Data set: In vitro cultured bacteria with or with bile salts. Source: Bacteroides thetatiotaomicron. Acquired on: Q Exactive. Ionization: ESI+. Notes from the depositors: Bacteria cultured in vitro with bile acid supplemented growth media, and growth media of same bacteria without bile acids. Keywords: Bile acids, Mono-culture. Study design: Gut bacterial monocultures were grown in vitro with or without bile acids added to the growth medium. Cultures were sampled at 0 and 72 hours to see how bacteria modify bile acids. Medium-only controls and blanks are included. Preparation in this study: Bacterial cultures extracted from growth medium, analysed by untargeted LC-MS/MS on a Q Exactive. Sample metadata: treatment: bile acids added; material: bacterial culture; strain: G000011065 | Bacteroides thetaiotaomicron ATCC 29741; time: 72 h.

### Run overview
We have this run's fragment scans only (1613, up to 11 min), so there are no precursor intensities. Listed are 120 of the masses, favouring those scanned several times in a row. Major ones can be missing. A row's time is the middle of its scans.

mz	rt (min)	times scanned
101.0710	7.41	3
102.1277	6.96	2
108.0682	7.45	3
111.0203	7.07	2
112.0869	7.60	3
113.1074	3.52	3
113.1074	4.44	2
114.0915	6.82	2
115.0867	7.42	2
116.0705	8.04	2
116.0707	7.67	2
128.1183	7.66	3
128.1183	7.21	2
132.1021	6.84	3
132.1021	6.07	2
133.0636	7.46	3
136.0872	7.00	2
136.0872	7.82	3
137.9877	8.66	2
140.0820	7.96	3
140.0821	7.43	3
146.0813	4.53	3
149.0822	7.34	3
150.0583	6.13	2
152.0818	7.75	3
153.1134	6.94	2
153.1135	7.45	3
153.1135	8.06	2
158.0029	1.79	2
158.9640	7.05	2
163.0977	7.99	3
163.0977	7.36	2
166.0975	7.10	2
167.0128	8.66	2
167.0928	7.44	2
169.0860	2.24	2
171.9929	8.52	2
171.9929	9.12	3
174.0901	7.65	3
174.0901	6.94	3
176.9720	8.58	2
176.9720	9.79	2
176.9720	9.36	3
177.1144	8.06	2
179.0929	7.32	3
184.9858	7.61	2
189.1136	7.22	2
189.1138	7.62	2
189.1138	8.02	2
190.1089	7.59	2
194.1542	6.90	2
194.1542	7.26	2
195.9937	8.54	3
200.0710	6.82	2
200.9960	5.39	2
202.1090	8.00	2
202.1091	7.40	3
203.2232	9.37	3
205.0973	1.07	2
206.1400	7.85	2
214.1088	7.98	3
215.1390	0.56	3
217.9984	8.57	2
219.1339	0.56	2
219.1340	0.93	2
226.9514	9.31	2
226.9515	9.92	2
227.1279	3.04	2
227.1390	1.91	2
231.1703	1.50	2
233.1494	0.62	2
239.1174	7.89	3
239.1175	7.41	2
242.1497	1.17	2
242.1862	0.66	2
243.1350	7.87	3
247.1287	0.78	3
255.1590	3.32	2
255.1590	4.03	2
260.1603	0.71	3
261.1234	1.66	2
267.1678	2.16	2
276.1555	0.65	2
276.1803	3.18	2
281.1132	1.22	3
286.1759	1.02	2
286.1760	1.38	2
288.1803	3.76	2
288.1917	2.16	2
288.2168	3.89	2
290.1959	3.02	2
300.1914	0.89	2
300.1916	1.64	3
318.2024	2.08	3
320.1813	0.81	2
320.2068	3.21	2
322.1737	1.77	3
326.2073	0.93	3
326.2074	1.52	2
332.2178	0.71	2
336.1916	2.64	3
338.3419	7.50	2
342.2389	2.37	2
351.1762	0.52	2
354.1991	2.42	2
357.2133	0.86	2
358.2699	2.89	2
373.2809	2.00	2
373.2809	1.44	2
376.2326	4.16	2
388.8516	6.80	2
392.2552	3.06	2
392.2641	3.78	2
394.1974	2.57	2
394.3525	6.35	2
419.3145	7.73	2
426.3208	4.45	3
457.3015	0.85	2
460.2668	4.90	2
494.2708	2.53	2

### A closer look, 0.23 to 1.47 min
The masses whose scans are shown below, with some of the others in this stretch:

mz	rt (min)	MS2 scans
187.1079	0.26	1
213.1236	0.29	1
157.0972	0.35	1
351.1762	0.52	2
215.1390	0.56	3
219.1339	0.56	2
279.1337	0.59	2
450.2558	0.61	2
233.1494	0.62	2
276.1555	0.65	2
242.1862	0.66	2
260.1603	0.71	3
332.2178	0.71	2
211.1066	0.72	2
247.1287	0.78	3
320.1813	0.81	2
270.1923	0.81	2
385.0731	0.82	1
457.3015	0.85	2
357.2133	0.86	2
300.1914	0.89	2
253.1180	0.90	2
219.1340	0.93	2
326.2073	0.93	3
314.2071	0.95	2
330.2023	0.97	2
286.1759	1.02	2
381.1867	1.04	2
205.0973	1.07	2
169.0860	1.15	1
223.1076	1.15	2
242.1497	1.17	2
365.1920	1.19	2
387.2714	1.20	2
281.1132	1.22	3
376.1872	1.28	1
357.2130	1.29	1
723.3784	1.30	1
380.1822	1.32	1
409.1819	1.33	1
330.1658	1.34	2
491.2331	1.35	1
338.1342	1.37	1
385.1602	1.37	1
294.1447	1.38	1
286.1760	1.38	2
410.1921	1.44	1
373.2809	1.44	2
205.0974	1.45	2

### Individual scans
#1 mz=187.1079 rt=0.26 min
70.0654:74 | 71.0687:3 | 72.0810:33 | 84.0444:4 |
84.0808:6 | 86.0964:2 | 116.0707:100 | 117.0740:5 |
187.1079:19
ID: Ion formula C8H15N2O3+; adduct and structure open. Class: Carboxylic acids and derivatives.
Peak formulas, by exact mass:
  187.1079 = C8H15N2O3+ (precursor)
  116.0707 = C5H10NO2+
  84.0808 = C5H10N+
  72.0810 = C4H10N+
  70.0654 = C4H8N+

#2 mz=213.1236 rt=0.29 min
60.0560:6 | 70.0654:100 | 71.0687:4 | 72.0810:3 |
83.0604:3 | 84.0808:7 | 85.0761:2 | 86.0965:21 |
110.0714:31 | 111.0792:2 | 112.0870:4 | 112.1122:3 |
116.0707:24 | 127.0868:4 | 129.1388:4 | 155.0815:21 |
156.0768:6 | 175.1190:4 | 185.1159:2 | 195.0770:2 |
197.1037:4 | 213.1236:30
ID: C10H17N2O3+; most likely C10H16N2O3 as [M+H]+. No structure assigned.
Chance of each structure for C10H16N2O3 [M+H]+:
  Pro-Pro, O=C(O)C1CCCN1C(=O)C1CCCN1 0.41
  something else 0.59
Peak formulas, by exact mass:
  213.1236 = C10H17N2O3+ (precursor)
  155.0815 = C7H11N2O2+
  127.0868 = C6H11N2O+
  116.0707 = C5H10NO2+
  86.0965 = C5H12N+
  84.0808 = C5H10N+
  70.0654 = C4H8N+

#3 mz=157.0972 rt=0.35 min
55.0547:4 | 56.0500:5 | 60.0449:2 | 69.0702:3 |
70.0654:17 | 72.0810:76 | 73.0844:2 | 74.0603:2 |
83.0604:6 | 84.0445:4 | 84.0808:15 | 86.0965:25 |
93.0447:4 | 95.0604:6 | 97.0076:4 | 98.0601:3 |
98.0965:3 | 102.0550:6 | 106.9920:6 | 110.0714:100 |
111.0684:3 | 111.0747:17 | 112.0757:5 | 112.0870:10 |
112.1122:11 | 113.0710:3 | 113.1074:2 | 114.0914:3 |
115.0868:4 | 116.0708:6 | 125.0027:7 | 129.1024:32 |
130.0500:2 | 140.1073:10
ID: Ion formula C7H13N2O2+; adduct and structure open. Class: Carboxylic acids and derivatives.
Peak formulas, by exact mass:
  129.1024 = C6H13N2O+
  116.0708 = C5H10NO2+
  102.0550 = C4H8NO2+
  95.0604 = C5H7N2+
  86.0965 = C5H12N+
  84.0808 = C5H10N+
  83.0604 = C4H7N2+
  72.0810 = C4H10N+
  70.0654 = C4H8N+
  56.0500 = C3H6N+

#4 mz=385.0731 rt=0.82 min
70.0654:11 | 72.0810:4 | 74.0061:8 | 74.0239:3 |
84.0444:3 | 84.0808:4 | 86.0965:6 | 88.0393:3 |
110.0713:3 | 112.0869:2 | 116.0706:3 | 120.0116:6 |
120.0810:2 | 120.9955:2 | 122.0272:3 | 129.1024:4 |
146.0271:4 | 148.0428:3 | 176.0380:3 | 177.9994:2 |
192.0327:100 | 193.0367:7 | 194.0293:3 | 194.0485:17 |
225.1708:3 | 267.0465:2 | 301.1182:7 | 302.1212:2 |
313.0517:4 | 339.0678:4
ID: C12H21N2O8S2+; most likely C12H20N2O8S2 as [M+H]+. No structure assigned.
Chance of each structure for C12H20N2O8S2 [M+H]+:
  CC(O)C(=O)NC(CSSCC(NC(=O)C(C)O)C(=O)O)C(=O)O (in silico) 0.15
  something else 0.85
Peak formulas, by exact mass:
  313.0517 = C9H17N2O6S2+
  194.0485 = C6H12NO4S+
  192.0327 = C6H10NO4S+
  146.0271 = C5H8NO2S+
  120.0116 = C3H6NO2S+
  86.0965 = C5H12N+
  74.0061 = C2H4NS+
  72.0810 = C4H10N+
  70.0654 = C4H8N+

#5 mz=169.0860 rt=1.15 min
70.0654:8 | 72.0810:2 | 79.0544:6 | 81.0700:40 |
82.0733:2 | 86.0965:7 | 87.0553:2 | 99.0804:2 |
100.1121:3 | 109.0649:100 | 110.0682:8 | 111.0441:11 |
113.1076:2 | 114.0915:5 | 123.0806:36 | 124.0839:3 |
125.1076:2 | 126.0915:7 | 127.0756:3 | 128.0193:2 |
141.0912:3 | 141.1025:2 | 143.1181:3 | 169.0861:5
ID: C9H13O3+; most likely C9H12O3 as [M+H]+. No structure assigned.
Chance of each structure for C9H12O3 [M+H]+:
  3-methyl-2-(3-oxobutyl)-2H-furan-5-one, CC(=O)CCC1OC(=O)C=C1C 0.33
  3,5-dimethyl-5-(2-oxopropyl)furan-2-one, CC(=O)CC1(C)C=C(C)C(=O)O1 0.10
  CC(=O)CCC1=C(C)COC1=O (in silico) 0.05
  something else 0.52
Peak formulas, by exact mass:
  169.0861 = C9H13O3+ (precursor)
  123.0806 = C8H11O+
  111.0441 = C6H7O2+
  109.0649 = C7H9O+
  81.0700 = C6H9+
  79.0544 = C6H7+

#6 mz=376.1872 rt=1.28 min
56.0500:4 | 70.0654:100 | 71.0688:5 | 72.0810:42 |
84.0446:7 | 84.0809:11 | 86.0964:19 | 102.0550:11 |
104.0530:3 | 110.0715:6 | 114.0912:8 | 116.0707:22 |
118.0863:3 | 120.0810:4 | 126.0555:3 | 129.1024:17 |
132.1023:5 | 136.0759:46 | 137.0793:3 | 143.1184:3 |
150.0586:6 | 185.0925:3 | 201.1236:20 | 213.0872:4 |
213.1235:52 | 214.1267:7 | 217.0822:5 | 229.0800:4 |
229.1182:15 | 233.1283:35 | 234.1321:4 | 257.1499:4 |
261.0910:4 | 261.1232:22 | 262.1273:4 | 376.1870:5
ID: Best ion formula, uncertain: C19H26N3O5+.
Peak formulas, by exact mass:
  376.1870 = C19H26N3O5+ (precursor)
  261.1232 = C14H17N2O3+
  233.1283 = C13H17N2O2+
  229.1182 = C10H17N2O4+
  217.0822 = C8H13N2O5+
  213.1235 = C10H17N2O3+
  213.0872 = C9H13N2O4+
  201.1236 = C9H17N2O3+
  136.0759 = C8H10NO+
  132.1023 = C6H14NO2+
  129.1024 = C6H13N2O+
  116.0707 = C5H10NO2+
  114.0912 = C6H12NO+
  110.0715 = C5H8N3+
  102.0550 = C4H8NO2+
  86.0964 = C5H12N+
  84.0809 = C5H10N+
  84.0446 = C4H6NO+
  72.0810 = C4H10N+
  70.0654 = C4H8N+

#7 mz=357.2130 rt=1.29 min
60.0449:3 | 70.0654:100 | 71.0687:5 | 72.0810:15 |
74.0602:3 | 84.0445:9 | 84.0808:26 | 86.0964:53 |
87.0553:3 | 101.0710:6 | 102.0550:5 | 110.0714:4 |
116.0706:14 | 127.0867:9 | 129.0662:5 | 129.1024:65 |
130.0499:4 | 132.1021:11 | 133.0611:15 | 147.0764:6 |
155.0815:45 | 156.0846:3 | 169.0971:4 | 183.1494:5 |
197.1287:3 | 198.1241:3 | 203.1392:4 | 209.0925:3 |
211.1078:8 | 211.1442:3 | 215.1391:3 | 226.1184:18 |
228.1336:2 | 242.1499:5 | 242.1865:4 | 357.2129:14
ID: C16H29N4O5+; most likely C16H28N4O5 as [M+H]+. No structure assigned.
Chance of each structure for C16H28N4O5 [M+H]+:
  CCC(C)C(NC(=O)CNC(=O)C(C)NC(=O)C1CCCN1)C(=O)O (in silico) 0.06
  Pro-Gln-Ile, CCC(C)C(NC(=O)C(CCC(N)=O)NC(=O)C1CCCN1)C(=O)O 0.05
  something else 0.89
Peak formulas, by exact mass:
  357.2129 = C16H29N4O5+ (precursor)
  242.1865 = C12H24N3O2+
  242.1499 = C11H20N3O3+
  226.1184 = C10H16N3O3+
  211.1078 = C10H15N2O3+
  203.1392 = C9H19N2O3+
  183.1494 = C10H19N2O+
  155.0815 = C7H11N2O2+
  147.0764 = C5H11N2O3+
  133.0611 = C4H9N2O3+
  132.1021 = C6H14NO2+
  130.0499 = C5H8NO3+
  129.1024 = C6H13N2O+
  129.0662 = C5H9N2O2+
  127.0867 = C6H11N2O+
  116.0706 = C5H10NO2+
  110.0714 = C5H8N3+
  102.0550 = C4H8NO2+
  101.0710 = C4H9N2O+
  86.0964 = C5H12N+
  84.0808 = C5H10N+
  84.0445 = C4H6NO+
  72.0810 = C4H10N+
  70.0654 = C4H8N+

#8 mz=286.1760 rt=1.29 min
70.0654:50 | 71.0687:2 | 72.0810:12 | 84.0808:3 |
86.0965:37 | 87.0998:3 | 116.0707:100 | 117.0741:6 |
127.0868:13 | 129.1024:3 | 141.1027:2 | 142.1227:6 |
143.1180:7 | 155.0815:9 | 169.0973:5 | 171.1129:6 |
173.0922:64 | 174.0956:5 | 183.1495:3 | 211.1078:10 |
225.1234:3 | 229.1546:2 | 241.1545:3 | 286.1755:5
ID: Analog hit: H-Gly-Gly-Pro-OH | NCC(=O)NCC(=O)N1CCCC1C(=O)O | [M+H]+ | delta +56.0626 | +C4H8. (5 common, 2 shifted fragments) That gives C13H23N3O4 ([M+H]+). The formula is firmer than the structure.
Peak formulas, by exact mass:
  286.1755 = C13H24N3O4+ (precursor)
  229.1546 = C11H21N2O3+
  183.1495 = C10H19N2O+
  173.0922 = C7H13N2O3+
  171.1129 = C8H15N2O2+
  155.0815 = C7H11N2O2+
  143.1180 = C7H15N2O+
  127.0868 = C6H11N2O+
  116.0707 = C5H10NO2+
  70.0654 = C4H8N+

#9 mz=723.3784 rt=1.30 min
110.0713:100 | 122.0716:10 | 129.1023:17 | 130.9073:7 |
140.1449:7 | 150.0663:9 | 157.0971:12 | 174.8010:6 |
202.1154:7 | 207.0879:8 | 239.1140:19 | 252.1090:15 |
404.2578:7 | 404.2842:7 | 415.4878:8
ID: Best formula C40H47FN8O4 as [M+H]+; not identified further.
Peak formulas, by exact mass:
  252.1090 = C10H14N5O3+
  239.1140 = C10H15N4O3+
  207.0879 = C9H11N4O2+
  157.0971 = C7H13N2O2+
  150.0663 = C7H8N3O+
  129.1023 = C6H13N2O+
  110.0713 = C5H8N3+

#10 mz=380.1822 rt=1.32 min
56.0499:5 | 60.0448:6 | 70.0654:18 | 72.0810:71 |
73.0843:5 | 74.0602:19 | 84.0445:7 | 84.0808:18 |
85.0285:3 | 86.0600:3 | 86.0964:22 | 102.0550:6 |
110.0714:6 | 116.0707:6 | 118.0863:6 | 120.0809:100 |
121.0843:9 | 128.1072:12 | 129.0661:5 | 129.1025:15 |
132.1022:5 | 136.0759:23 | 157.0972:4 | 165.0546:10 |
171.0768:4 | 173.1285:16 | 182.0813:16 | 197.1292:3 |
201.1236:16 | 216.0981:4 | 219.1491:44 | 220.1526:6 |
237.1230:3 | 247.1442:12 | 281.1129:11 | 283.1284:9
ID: [M+H]+ of C18H25N3O6; probably Val-Phe-Asp, CC(C)C(N)C(=O)NC(Cc1ccccc1)C(=O)NC(CC(=O)O)C(=O)O or a near isomer.
Peak formulas, by exact mass:
  283.1284 = C13H19N2O5+
  281.1129 = C13H17N2O5+
  247.1442 = C14H19N2O2+
  219.1491 = C13H19N2O+
  201.1236 = C9H17N2O3+
  182.0813 = C9H12NO3+
  173.1285 = C8H17N2O2+
  165.0546 = C9H9O3+
  136.0759 = C8H10NO+
  132.1022 = C6H14NO2+
  129.1025 = C6H13N2O+
  129.0661 = C5H9N2O2+
  128.1072 = C7H14NO+
  120.0809 = C8H10N+
  118.0863 = C5H12NO2+
  116.0707 = C5H10NO2+
  110.0714 = C5H8N3+
  102.0550 = C4H8NO2+
  86.0964 = C5H12N+
  84.0808 = C5H10N+
  84.0445 = C4H6NO+
  74.0602 = C3H8NO+
  72.0810 = C4H10N+
  70.0654 = C4H8N+
  60.0448 = C2H6NO+
  56.0499 = C3H6N+

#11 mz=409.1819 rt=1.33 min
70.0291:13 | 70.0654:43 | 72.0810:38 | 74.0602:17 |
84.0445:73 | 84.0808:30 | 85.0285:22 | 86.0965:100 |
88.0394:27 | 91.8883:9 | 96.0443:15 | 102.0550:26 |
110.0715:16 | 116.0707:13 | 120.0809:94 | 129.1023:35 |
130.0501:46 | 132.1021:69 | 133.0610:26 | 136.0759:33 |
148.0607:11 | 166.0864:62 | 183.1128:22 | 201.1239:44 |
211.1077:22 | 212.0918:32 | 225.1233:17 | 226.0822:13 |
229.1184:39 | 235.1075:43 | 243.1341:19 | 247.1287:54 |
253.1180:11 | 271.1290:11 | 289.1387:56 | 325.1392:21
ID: Precursor loses C6H10O5 to 247.1287, C6H12O6 to 229.1184. Ranked ion formulas (unconfirmed): C16H29N2O10+ 0.60. If right, neutral C16H28N2O10, [M+H]+. If C16H29N2O10+: fragment formulas: 325.1392 C15H21N2O6+, 289.1387 C12H21N2O6+, 271.1290 C12H19N2O5+, 247.1287 C10H19N2O5+, 243.1341 C11H19N2O4+, 229.1184 C10H17N2O4+, 225.1233 C11H17N2O3+, 212.0918 C10H14NO4+, 211.1077 C10H15N2O3+, 201.1239 C9H17N2O3+, 183.1128 C9H15N2O2+, 166.0864 C9H12NO2+, 148.0607 C5H10NO4+, 136.0759 C8H10NO+, 133.0610 C4H9N2O3+, 132.1021 C6H14NO2+, 130.0501 C5H8NO3+, 129.1023 C6H13N2O+, 120.0809 C8H10N+, 116.0707 C5H10NO2+, 102.0550 C4H8NO2+, 96.0443 C5H6NO+, 88.0394 C3H6NO2+, 86.0965 C5H12N+, 85.0285 C4H5O2+, 84.0808 C5H10N+, 84.0445 C4H6NO+, 74.0602 C3H8NO+, 72.0810 C4H10N+, 70.0654 C4H8N+, 70.0291 C3H4NO+.

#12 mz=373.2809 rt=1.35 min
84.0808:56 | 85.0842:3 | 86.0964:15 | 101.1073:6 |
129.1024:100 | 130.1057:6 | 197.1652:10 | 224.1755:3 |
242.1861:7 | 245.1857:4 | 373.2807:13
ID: Tentatively Leu-Lys-Leu, CC(C)CC(N)C(=O)NC(CCCCN)C(=O)NC(CC(C)C)C(=O)O or a related isomer (C18H36N4O4, [M+H]+).
Peak formulas, by exact mass:
  373.2807 = C18H37N4O4+ (precursor)
  242.1861 = C12H24N3O2+
  197.1652 = C11H21N2O+
  129.1024 = C6H13N2O+
  101.1073 = C5H13N2+
  86.0964 = C5H12N+
  84.0808 = C5H10N+

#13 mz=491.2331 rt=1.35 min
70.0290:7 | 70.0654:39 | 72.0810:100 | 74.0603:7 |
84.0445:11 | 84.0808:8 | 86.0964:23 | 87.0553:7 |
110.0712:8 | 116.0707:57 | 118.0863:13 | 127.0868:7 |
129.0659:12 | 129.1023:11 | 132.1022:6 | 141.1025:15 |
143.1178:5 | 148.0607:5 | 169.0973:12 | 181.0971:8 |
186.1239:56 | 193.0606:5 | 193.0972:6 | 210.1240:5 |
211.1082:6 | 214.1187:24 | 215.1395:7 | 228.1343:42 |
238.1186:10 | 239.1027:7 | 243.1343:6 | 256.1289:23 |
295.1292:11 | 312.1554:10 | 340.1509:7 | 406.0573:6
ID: Fragments with one fitting formula: 169.0973 C8H13N2O2+, 148.0607 C5H10NO4+, 143.1178 C7H15N2O+, 141.1025 C7H13N2O+, 132.1022 C6H14NO2+, 129.1023 C6H13N2O+, 129.0659 C5H9N2O2+, 127.0868 C6H11N2O+, 118.0863 C5H12NO2+, 116.0707 C5H10NO2+, 110.0712 C5H8N3+, 87.0553 C3H7N2O+, 86.0964 C5H12N+, 84.0808 C5H10N+, 84.0445 C4H6NO+, 74.0603 C3H8NO+, 72.0810 C4H10N+, 70.0654 C4H8N+, 70.0290 C3H4NO+. Possible markers: 86.0964 (leucine or isoleucine immonium), 70.0654 (proline immonium).

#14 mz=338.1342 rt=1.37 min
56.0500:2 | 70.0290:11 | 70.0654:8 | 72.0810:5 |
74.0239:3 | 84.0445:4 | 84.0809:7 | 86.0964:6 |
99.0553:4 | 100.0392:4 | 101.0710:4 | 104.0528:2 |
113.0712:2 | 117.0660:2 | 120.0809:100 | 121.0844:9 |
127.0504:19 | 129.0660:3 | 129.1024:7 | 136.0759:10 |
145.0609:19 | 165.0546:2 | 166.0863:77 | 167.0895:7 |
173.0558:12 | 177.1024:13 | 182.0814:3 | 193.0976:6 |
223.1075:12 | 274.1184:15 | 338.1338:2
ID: Tentatively Asp-Gly-Phe, NC(CC(=O)O)C(=O)NCC(=O)NC(Cc1ccccc1)C(=O)O or a related isomer (C15H19N3O6, [M+H]+).
Peak formulas, by exact mass:
  338.1338 = C15H20N3O6+ (precursor)
  274.1184 = C14H16N3O3+
  223.1075 = C11H15N2O3+
  193.0976 = C10H13N2O2+
  177.1024 = C10H13N2O+
  173.0558 = C6H9N2O4+
  166.0863 = C9H12NO2+
  145.0609 = C5H9N2O3+
  136.0759 = C8H10NO+
  129.1024 = C6H13N2O+
  127.0504 = C5H7N2O2+
  120.0809 = C8H10N+
  99.0553 = C4H7N2O+
  86.0964 = C5H12N+
  84.0809 = C5H10N+
  72.0810 = C4H10N+
  70.0654 = C4H8N+
  70.0290 = C3H4NO+

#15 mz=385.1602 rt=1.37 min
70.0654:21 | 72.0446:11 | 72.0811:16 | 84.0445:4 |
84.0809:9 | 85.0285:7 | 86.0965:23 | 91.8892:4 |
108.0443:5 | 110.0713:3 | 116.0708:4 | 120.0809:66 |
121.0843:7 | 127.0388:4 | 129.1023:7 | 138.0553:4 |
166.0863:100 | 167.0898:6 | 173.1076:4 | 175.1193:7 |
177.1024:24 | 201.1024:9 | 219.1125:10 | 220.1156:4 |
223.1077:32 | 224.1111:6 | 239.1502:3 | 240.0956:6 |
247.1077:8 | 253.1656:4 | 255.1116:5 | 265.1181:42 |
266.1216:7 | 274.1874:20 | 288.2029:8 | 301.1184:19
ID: C17H25N2O8+; most likely C17H24N2O8 as [M+H]+. No structure assigned. Class: Carboxylic acids and derivatives.
Chance of each structure for C17H24N2O8 [M+H]+:
  O=C(CNC1OC(CO)C(O)C(O)C1O)NC(Cc1ccccc1)C(=O)O (in silico) 0.15
  NCC(=O)NC(Cc1ccccc1)C(=O)OC1OC(CO)C(O)C(O)C1O (in silico) 0.03
  something else 0.82
Peak formulas, by exact mass:
  301.1184 = C16H17N2O4+
  265.1181 = C13H17N2O4+
  247.1077 = C13H15N2O3+
  223.1077 = C11H15N2O3+
  219.1125 = C12H15N2O2+
  201.1024 = C12H13N2O+
  177.1024 = C10H13N2O+
  173.1076 = C11H13N2+
  166.0863 = C9H12NO2+
  129.1023 = C6H13N2O+
  120.0809 = C8H10N+
  108.0443 = C6H6NO+
  86.0965 = C5H12N+
  85.0285 = C4H5O2+
  84.0809 = C5H10N+
  72.0811 = C4H10N+
  72.0446 = C3H6NO+
  70.0654 = C4H8N+

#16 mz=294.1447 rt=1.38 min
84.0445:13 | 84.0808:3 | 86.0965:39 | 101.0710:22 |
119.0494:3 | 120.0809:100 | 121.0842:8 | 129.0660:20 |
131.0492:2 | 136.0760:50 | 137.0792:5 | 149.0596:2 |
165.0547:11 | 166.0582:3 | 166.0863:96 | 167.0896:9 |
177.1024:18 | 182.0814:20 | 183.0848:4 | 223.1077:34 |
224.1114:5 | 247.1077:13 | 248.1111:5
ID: Tentatively Ala-Gly-Phe, CC(N)C(=O)NCC(=O)NC(Cc1ccccc1)C(=O)O or a related isomer (C14H19N3O4, [M+H]+).
Chance of each structure for C14H19N3O4 [M+H]+:
  Ala-Gly-Phe, CC(N)C(=O)NCC(=O)NC(Cc1ccccc1)C(=O)O 0.36
  something else 0.64
Peak formulas, by exact mass:
  247.1077 = C13H15N2O3+
  223.1077 = C11H15N2O3+
  182.0814 = C9H12NO3+
  177.1024 = C10H13N2O+
  166.0863 = C9H12NO2+
  165.0547 = C9H9O3+
  136.0760 = C8H10NO+
  129.0660 = C5H9N2O2+
  120.0809 = C8H10N+
  101.0710 = C4H9N2O+
  86.0965 = C5H12N+
  84.0445 = C4H6NO+

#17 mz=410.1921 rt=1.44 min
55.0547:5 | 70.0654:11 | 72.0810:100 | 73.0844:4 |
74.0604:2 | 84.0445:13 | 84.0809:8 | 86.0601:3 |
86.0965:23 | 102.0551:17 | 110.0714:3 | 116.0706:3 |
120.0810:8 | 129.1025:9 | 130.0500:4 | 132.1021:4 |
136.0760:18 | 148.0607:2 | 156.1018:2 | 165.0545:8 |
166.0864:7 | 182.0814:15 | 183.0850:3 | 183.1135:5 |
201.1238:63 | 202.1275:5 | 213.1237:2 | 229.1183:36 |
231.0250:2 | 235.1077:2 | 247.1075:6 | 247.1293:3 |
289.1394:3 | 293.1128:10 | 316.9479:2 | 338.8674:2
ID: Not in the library, but it fragments like Glu-Val-Phe (CC(C)C(NC(=O)C(N)CCC(=O)O)C(=O)NC(Cc1ccccc1)C(=O)O) offset by +15.9949 = +O. (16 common, 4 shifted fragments) Formula C19H27N3O7, [M+H]+. The formula is firmer than the structure.
Peak formulas, by exact mass:
  229.1183 = C10H17N2O4+
  213.1237 = C10H17N2O3+
  201.1238 = C9H17N2O3+
  183.1135 = C9H15N2O2+
  182.0814 = C9H12NO3+
  166.0864 = C9H12NO2+
  165.0545 = C9H9O3+
  156.1018 = C8H14NO2+
  136.0760 = C8H10NO+
  130.0500 = C5H8NO3+
  129.1025 = C6H13N2O+
  120.0810 = C8H10N+
  116.0706 = C5H10NO2+
  110.0714 = C5H8N3+
  102.0551 = C4H8NO2+
  86.0965 = C5H12N+
  86.0601 = C4H8NO+
  84.0809 = C5H10N+
  84.0445 = C4H6NO+
  74.0604 = C3H8NO+
  72.0810 = C4H10N+
  70.0654 = C4H8N+
  55.0547 = C4H7+

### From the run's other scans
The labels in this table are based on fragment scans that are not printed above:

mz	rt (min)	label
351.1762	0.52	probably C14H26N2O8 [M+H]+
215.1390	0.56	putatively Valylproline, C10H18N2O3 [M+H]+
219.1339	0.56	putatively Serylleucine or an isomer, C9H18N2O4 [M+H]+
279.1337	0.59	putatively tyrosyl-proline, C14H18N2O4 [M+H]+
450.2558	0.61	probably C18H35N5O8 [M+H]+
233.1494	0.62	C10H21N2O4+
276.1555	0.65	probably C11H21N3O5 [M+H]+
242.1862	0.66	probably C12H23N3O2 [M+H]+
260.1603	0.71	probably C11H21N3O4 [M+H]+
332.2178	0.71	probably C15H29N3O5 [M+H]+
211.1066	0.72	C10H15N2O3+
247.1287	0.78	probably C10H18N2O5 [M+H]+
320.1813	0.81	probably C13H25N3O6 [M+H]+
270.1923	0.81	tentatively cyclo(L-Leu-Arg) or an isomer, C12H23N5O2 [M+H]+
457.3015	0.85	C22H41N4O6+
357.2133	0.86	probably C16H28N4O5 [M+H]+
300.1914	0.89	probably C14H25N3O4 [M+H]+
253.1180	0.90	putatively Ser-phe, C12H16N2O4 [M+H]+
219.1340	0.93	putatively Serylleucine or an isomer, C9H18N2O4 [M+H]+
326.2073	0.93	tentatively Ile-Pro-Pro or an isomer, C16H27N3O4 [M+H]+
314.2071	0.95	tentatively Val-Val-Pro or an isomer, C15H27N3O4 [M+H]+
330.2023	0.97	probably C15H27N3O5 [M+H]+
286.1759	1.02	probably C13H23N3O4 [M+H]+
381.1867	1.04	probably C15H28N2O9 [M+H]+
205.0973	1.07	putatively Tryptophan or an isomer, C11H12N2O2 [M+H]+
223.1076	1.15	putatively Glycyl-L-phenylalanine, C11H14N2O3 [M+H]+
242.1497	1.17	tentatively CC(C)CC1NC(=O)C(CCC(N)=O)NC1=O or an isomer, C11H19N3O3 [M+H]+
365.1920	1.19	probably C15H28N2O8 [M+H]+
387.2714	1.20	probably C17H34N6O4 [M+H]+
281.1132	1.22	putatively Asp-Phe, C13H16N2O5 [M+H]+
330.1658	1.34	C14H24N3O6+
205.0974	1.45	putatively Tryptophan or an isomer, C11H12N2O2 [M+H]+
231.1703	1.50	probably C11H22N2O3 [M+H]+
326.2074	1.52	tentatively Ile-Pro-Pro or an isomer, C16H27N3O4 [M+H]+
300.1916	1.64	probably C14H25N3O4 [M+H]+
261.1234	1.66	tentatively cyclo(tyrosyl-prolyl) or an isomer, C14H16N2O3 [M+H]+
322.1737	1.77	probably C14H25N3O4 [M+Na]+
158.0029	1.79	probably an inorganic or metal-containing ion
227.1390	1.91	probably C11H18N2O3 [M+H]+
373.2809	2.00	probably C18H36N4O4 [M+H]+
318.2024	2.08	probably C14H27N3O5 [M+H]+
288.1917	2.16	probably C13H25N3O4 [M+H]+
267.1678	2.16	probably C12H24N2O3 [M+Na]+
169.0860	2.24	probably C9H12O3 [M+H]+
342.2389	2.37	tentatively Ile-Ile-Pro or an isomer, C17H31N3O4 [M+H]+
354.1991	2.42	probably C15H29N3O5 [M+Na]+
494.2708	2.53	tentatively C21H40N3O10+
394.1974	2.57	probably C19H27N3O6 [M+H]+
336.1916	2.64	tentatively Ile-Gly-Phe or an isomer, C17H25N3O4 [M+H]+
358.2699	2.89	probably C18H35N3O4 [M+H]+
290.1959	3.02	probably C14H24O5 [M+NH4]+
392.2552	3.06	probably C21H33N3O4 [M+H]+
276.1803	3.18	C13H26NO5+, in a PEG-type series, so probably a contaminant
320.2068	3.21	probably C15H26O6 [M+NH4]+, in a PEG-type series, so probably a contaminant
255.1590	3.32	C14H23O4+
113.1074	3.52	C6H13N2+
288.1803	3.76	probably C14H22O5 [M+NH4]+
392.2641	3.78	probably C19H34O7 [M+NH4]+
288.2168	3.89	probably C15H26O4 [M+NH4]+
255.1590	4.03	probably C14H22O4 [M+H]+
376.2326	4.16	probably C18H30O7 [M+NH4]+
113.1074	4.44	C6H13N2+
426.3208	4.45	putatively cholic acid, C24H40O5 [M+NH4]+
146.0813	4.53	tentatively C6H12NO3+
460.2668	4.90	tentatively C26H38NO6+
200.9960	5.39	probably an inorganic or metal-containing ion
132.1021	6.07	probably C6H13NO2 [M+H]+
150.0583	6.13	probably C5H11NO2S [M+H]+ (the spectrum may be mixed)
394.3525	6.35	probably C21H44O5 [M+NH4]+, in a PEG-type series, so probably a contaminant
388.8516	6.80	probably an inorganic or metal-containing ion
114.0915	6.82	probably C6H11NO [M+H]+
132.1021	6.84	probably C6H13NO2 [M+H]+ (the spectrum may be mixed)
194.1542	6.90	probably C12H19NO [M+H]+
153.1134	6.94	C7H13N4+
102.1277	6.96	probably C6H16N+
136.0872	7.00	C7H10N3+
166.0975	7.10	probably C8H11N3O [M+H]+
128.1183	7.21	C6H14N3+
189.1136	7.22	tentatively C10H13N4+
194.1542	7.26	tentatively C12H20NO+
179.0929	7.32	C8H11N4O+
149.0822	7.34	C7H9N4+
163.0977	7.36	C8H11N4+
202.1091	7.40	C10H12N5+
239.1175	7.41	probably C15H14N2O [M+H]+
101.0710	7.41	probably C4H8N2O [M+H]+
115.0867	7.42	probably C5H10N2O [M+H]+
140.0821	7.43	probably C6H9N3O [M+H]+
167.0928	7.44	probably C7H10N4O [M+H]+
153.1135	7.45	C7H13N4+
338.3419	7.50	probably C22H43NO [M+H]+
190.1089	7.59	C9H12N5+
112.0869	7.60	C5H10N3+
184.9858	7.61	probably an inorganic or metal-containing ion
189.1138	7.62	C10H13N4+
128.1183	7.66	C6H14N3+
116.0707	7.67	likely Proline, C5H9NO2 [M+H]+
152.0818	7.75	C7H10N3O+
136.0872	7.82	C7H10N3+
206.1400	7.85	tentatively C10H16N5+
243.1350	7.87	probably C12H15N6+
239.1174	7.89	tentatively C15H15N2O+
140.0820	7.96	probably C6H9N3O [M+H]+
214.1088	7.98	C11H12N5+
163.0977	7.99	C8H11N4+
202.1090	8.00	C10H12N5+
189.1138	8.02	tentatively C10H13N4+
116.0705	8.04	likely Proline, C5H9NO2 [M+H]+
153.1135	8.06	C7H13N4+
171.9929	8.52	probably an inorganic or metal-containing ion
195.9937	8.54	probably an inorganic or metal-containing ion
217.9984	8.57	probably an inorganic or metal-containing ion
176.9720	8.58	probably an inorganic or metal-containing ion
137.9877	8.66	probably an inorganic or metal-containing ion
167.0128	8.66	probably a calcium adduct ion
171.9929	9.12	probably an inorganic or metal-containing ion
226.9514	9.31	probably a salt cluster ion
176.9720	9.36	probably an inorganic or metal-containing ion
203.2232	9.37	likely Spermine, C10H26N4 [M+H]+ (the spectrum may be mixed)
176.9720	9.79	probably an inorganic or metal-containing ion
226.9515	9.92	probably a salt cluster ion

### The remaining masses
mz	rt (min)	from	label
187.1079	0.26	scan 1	C8H15N2O3+
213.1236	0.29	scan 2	probably C10H16N2O3 [M+H]+
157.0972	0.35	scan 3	C7H13N2O2+
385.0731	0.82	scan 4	probably C12H20N2O8S2 [M+H]+
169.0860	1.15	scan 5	probably C9H12O3 [M+H]+
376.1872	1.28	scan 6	tentatively C19H26N3O5+
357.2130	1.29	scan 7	probably C16H28N4O5 [M+H]+
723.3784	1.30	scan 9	probably C40H47FN8O4 [M+H]+
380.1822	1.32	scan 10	likely Val-Phe-Asp or an isomer, C18H25N3O6 [M+H]+
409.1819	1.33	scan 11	unassigned
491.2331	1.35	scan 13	unassigned
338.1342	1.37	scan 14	tentatively Asp-Gly-Phe or an isomer, C15H19N3O6 [M+H]+
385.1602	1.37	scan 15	probably C17H24N2O8 [M+H]+
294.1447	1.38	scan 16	tentatively Ala-Gly-Phe or an isomer, C14H19N3O4 [M+H]+
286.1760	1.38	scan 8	probably C13H23N3O4 [M+H]+
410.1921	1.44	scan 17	probably C19H27N3O7 [M+H]+
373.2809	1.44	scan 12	tentatively Leu-Lys-Leu or an isomer, C18H36N4O4 [M+H]+
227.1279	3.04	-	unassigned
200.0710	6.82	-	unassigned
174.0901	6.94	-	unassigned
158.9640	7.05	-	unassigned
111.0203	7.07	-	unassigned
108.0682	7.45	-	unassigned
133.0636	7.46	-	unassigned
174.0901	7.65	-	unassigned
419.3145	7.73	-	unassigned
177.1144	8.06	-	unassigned